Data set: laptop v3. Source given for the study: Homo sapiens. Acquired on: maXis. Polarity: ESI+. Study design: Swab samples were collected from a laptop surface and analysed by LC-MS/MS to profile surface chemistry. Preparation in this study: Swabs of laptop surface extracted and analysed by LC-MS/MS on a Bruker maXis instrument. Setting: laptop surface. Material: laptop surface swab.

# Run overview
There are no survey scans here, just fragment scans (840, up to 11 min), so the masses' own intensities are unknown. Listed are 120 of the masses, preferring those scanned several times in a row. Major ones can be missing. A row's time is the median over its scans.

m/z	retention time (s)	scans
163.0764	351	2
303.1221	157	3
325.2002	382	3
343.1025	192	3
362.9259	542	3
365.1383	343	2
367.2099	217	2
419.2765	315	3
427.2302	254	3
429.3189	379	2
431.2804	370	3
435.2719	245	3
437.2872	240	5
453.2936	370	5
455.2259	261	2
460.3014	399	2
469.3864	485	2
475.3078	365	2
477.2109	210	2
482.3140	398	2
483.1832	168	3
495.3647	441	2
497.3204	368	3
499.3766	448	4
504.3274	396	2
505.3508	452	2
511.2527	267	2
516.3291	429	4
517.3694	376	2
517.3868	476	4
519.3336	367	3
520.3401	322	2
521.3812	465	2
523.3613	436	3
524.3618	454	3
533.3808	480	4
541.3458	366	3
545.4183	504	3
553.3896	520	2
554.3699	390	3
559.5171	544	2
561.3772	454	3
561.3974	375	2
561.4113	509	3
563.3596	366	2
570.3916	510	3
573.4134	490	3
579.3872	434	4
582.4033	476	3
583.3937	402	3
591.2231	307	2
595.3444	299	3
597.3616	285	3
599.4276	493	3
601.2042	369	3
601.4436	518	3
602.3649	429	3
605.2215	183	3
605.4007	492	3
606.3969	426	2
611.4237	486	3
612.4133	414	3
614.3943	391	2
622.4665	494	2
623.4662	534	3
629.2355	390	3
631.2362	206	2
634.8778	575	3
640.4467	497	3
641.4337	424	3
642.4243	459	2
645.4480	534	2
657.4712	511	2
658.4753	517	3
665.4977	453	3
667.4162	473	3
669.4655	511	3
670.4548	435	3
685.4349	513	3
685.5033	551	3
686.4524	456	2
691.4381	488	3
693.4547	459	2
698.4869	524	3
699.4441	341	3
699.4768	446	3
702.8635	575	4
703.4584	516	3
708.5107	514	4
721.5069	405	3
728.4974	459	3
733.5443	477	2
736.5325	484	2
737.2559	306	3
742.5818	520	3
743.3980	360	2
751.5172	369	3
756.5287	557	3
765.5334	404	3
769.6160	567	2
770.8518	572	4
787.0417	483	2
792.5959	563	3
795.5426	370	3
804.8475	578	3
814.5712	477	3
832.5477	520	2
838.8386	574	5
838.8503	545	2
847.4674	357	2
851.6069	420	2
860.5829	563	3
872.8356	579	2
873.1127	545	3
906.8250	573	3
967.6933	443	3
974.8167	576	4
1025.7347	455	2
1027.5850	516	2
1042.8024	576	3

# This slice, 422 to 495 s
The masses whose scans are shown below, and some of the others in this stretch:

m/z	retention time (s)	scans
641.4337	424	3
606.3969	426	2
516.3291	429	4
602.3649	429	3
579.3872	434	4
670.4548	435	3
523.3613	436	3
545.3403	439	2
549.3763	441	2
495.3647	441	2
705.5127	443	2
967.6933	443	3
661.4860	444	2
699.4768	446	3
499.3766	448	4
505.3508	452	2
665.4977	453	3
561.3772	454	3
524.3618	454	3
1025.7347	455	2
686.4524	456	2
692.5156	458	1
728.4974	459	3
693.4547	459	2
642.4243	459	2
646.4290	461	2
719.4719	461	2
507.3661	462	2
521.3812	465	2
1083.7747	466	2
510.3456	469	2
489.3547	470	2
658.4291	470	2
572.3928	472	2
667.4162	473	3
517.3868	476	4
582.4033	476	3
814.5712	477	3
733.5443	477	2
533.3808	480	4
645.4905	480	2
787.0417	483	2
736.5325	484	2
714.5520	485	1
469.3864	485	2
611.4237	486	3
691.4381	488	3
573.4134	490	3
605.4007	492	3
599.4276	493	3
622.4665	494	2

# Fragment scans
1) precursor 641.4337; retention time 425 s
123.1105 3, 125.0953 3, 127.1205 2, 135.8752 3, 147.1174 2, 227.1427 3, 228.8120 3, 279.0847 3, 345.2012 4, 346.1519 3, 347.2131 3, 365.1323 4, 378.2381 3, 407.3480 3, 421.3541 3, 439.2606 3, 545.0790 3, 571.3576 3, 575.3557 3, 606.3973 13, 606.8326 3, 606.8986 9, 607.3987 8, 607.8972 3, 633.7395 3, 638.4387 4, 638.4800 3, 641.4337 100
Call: Losses from the precursor: H2O + NH3 to 606.3973. By mass alone: 147.1174 C11H15+.

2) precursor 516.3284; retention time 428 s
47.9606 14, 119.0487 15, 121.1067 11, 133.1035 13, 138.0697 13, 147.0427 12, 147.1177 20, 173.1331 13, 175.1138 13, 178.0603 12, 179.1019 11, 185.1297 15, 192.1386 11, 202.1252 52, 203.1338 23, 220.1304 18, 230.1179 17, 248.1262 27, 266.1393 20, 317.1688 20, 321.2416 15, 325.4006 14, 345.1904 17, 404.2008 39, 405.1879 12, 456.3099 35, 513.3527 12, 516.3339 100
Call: By mass alone: 173.1331 C13H17+, 147.1177 C11H15+.

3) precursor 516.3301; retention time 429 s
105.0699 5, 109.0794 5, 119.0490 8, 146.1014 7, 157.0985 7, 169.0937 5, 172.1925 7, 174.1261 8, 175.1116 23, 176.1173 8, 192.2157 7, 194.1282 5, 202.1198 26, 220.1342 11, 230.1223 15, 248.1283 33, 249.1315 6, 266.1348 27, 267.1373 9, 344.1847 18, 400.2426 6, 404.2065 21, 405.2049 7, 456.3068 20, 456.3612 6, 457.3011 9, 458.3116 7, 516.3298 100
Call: Losses from the precursor: C2H4O2 to 456.3068. Ion C28H47NNaO6+, likely [M+Na]+ of C28H47NO6; structure open. This scan alone may not settle the call. (p = 0.81)

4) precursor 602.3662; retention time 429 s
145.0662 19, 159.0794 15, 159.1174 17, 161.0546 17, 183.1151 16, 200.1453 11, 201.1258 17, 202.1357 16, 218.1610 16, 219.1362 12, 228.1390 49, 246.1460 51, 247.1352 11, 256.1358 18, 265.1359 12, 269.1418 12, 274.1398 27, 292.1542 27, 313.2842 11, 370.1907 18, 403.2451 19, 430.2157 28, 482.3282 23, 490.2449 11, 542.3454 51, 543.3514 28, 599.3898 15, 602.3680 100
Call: Losses from the precursor: C2H4O2 to 542.3454. By mass alone: 159.1174 C12H15+.

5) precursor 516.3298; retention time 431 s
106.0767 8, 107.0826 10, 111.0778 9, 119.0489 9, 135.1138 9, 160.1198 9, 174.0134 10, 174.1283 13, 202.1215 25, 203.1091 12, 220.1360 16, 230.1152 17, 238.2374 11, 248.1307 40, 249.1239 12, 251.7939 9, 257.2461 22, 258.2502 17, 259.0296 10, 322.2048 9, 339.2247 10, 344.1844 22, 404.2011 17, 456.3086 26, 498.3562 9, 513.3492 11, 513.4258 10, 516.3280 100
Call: Losses from the precursor: C2H4O2 to 456.3086. Tentative composition C28H47NNaO6+.

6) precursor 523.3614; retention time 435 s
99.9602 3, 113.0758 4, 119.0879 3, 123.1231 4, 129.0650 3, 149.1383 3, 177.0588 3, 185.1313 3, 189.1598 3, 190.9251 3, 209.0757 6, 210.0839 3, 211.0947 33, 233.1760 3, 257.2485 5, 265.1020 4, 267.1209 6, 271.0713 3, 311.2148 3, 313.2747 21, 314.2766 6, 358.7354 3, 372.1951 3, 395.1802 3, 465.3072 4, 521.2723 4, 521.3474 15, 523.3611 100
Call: Tentative composition C28H52NaO7+.

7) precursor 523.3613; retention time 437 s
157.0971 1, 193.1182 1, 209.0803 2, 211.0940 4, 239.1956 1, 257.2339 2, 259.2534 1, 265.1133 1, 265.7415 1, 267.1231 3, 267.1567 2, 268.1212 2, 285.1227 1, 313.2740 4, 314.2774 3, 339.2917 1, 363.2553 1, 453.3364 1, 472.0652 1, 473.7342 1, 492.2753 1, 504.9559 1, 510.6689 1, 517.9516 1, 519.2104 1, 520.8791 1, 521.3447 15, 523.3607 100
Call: Ion formula C28H52NaO7+; adduct and structure open. This scan alone may not settle the call.

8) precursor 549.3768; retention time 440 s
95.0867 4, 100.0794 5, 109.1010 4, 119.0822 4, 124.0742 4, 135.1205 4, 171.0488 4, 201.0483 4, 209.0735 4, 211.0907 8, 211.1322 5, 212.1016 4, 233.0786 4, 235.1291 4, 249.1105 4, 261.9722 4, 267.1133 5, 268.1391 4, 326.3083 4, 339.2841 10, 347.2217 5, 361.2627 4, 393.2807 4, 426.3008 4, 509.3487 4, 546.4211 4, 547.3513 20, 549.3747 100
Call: By mass alone: 109.1010 C8H13+.

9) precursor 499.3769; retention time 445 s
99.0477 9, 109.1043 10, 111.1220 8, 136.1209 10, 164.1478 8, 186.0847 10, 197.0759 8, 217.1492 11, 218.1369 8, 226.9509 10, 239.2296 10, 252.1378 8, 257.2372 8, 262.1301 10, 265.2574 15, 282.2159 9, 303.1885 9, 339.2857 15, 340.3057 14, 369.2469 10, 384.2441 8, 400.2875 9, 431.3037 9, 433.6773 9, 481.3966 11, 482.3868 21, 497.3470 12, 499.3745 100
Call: Tentative composition C30H52NaO4+. This scan alone may not settle the call.

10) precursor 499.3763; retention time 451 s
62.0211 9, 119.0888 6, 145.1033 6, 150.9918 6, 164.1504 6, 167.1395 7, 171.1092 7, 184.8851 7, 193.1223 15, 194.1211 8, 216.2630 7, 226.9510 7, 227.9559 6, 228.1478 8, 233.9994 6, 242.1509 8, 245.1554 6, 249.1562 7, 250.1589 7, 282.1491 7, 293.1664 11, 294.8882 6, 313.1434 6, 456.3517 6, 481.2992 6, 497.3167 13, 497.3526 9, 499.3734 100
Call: Tentative composition C30H52NaO4+. This scan alone may not settle the call.

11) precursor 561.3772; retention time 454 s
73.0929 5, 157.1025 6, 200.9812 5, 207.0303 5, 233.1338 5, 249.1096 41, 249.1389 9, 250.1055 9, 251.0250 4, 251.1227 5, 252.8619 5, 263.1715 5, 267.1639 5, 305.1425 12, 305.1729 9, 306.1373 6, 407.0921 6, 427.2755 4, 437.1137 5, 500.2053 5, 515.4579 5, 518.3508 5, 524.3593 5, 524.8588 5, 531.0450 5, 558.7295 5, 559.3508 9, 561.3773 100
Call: Unknown.

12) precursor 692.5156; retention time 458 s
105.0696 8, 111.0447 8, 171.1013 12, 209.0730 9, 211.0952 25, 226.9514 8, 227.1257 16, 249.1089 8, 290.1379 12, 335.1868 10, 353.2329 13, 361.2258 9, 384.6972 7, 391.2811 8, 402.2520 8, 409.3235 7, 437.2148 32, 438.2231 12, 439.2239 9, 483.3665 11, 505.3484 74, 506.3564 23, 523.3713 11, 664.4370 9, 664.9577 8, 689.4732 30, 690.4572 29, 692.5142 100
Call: By mass alone: 111.0447 C6H7O2+, 105.0696 C8H9+.

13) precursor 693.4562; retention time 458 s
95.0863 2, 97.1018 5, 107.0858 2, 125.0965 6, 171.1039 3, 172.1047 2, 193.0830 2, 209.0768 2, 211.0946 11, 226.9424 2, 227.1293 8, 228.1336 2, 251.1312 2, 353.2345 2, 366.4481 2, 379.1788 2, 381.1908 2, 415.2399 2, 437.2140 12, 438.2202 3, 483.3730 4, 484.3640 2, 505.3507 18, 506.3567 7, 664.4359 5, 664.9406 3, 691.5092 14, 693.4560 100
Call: Tentative composition C37H66NaO10+.

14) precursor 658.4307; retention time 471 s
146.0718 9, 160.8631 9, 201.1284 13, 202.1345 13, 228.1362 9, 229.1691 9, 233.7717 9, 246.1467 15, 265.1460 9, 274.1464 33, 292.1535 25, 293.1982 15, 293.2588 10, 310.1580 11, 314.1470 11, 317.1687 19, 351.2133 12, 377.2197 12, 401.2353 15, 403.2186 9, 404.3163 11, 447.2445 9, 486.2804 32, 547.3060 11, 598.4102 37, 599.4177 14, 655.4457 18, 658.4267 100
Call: Losses from the precursor: C2H4O2 to 598.4102.

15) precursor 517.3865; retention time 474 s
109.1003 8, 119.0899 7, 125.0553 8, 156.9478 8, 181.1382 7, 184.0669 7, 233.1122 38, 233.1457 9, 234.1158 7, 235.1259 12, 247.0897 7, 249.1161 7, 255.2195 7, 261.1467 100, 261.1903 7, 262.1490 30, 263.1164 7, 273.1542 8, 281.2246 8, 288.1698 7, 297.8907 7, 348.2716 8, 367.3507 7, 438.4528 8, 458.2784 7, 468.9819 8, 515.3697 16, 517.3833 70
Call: Ion C30H54NaO5+, likely [M+Na]+ of C30H54O5; structure open. This scan alone may not settle the call. (p = 0.92)

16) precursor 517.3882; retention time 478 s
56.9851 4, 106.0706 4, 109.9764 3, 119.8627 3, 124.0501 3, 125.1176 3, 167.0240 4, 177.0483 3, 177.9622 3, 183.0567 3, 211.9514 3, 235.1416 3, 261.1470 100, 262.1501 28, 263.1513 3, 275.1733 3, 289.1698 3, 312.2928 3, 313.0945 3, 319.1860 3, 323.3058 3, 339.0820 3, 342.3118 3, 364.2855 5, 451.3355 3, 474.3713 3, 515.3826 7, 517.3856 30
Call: Tentative composition C32H53O5+. (p = 0.60)

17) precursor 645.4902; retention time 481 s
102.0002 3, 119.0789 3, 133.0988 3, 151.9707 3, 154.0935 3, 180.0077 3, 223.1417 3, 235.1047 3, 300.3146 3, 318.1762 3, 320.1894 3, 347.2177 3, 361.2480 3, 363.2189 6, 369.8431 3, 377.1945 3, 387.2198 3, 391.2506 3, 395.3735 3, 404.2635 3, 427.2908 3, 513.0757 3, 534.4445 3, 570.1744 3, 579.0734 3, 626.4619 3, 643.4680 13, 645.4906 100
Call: No confident match or formula.

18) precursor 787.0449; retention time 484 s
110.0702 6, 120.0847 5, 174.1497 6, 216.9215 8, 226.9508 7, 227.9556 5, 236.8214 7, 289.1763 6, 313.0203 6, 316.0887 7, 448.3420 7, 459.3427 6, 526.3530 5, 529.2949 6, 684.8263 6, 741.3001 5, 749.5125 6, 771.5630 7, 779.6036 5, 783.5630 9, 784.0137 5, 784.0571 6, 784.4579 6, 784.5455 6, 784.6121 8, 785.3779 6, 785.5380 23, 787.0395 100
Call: By mass alone: 174.1497 C9H20NO2+.

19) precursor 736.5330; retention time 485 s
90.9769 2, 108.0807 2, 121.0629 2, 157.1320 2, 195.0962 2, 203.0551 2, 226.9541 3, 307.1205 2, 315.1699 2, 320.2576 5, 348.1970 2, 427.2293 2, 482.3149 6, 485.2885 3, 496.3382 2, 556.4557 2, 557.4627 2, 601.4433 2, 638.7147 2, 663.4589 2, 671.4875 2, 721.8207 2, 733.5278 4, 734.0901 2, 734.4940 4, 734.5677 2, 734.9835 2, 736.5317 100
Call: Ion formula C40H75NNaO9+; adduct and structure open. Another ion of the same compound would help confirm this.

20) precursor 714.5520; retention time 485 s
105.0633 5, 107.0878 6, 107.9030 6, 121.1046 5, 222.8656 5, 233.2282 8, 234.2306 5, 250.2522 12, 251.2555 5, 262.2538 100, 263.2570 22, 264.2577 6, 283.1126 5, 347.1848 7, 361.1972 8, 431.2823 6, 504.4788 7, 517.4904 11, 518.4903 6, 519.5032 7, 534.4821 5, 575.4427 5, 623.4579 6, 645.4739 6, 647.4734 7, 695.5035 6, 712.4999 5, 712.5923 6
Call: Fragment formulas: 347.1848 C20H27O5+, 262.2538 C18H32N+, 250.2522 C17H32N+. Probably HexCer 34:2;O3, C40H75NO9, as [M+H]+. (p = 0.76)

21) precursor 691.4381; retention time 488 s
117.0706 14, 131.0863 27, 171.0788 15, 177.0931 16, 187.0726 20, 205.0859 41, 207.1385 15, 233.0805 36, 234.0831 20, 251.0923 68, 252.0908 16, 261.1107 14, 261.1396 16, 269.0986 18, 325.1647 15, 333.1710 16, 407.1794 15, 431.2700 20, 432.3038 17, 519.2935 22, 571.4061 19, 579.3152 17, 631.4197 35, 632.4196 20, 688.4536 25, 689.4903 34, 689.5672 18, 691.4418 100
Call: Losses from the precursor: C2H4O2 to 631.4197. By mass alone: 131.0863 C10H11+, 117.0706 C9H9+.

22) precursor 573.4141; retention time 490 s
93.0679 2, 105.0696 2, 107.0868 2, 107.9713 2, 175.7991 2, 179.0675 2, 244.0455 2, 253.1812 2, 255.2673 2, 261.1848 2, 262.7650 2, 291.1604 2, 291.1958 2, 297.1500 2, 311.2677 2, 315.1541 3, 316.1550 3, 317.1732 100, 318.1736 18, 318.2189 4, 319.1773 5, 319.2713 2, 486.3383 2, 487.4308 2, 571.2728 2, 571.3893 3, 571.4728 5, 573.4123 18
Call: Ion C33H58NaO6+, likely [M+Na]+ of C33H58O6; structure open. (p = 0.88)

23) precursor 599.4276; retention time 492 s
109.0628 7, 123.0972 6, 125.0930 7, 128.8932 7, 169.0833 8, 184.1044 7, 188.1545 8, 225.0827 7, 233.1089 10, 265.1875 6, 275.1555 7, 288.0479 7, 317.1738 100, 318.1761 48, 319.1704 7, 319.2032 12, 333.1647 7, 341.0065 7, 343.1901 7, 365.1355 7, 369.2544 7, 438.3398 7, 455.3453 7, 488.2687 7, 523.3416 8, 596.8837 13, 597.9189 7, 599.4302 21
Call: Tentative composition C35H60NaO6+. (p = 0.84)

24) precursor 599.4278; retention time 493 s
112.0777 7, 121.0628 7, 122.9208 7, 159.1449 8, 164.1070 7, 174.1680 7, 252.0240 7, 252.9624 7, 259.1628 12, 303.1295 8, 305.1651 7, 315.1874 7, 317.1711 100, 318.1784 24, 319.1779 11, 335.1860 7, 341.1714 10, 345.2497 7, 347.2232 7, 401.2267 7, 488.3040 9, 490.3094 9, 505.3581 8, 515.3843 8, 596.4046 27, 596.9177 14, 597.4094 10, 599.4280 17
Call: Tentative composition C35H60NaO6+. (p = 0.83)

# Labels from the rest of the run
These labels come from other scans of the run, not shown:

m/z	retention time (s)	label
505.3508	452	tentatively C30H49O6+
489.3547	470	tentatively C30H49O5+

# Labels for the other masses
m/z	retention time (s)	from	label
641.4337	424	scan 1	unlabelled
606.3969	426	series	probably a PEG-type polymer or detergent, in a series 44.026 Da apart in neutral mass
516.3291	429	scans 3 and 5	probably C28H47NO6 [M+Na]+, in a PEG-type series, so probably a contaminant
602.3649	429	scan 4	unlabelled
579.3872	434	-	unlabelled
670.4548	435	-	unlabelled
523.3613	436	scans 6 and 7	tentatively C28H52NaO7+
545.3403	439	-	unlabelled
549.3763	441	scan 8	unlabelled
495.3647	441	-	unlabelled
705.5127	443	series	probably a PEG-type polymer or detergent, in a series 44.026 Da apart in neutral mass
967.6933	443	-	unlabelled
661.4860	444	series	probably a PEG-type polymer or detergent, in a series 44.026 Da apart in neutral mass
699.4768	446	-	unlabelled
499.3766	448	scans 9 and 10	tentatively C30H52NaO4+
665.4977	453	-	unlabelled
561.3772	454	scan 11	unlabelled
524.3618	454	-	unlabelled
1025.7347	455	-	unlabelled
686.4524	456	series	probably a PEG-type polymer or detergent, in a series 44.026 Da apart in neutral mass
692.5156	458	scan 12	unlabelled
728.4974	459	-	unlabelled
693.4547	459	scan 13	tentatively C37H66NaO10+
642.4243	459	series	probably a PEG-type polymer or detergent, in a series 44.026 Da apart in neutral mass
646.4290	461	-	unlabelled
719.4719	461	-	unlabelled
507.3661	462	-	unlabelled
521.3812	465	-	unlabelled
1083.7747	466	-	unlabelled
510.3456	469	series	probably a PEG-type polymer or detergent, in a series 44.026 Da apart in neutral mass
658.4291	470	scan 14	unlabelled
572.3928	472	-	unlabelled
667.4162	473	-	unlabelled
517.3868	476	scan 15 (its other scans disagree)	probably C30H54O5 [M+Na]+
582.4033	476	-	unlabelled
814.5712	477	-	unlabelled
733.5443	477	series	probably a PEG-type polymer or detergent, in a series 44.026 Da apart in neutral mass
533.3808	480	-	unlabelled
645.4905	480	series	probably a PEG-type polymer or detergent, in a series 44.026 Da apart in neutral mass
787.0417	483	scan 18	unlabelled
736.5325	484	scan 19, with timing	probably [M+Na]+ of the molecule that gives 714.5520 (likely HexCer 34:2;O3)
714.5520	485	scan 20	likely HexCer 34:2;O3, C40H75NO9 [M+H]+
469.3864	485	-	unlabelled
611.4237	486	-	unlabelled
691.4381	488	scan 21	unlabelled
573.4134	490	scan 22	probably C33H58O6 [M+Na]+
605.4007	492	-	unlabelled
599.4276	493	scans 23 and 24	tentatively C35H60NaO6+
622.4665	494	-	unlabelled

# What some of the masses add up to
- At 485 s, 2 masses probably come from one molecule, likely HexCer 34:2;O3 (C40H75NO9): 714.5520 [M+H]+ and 736.5325 [M+Na]+.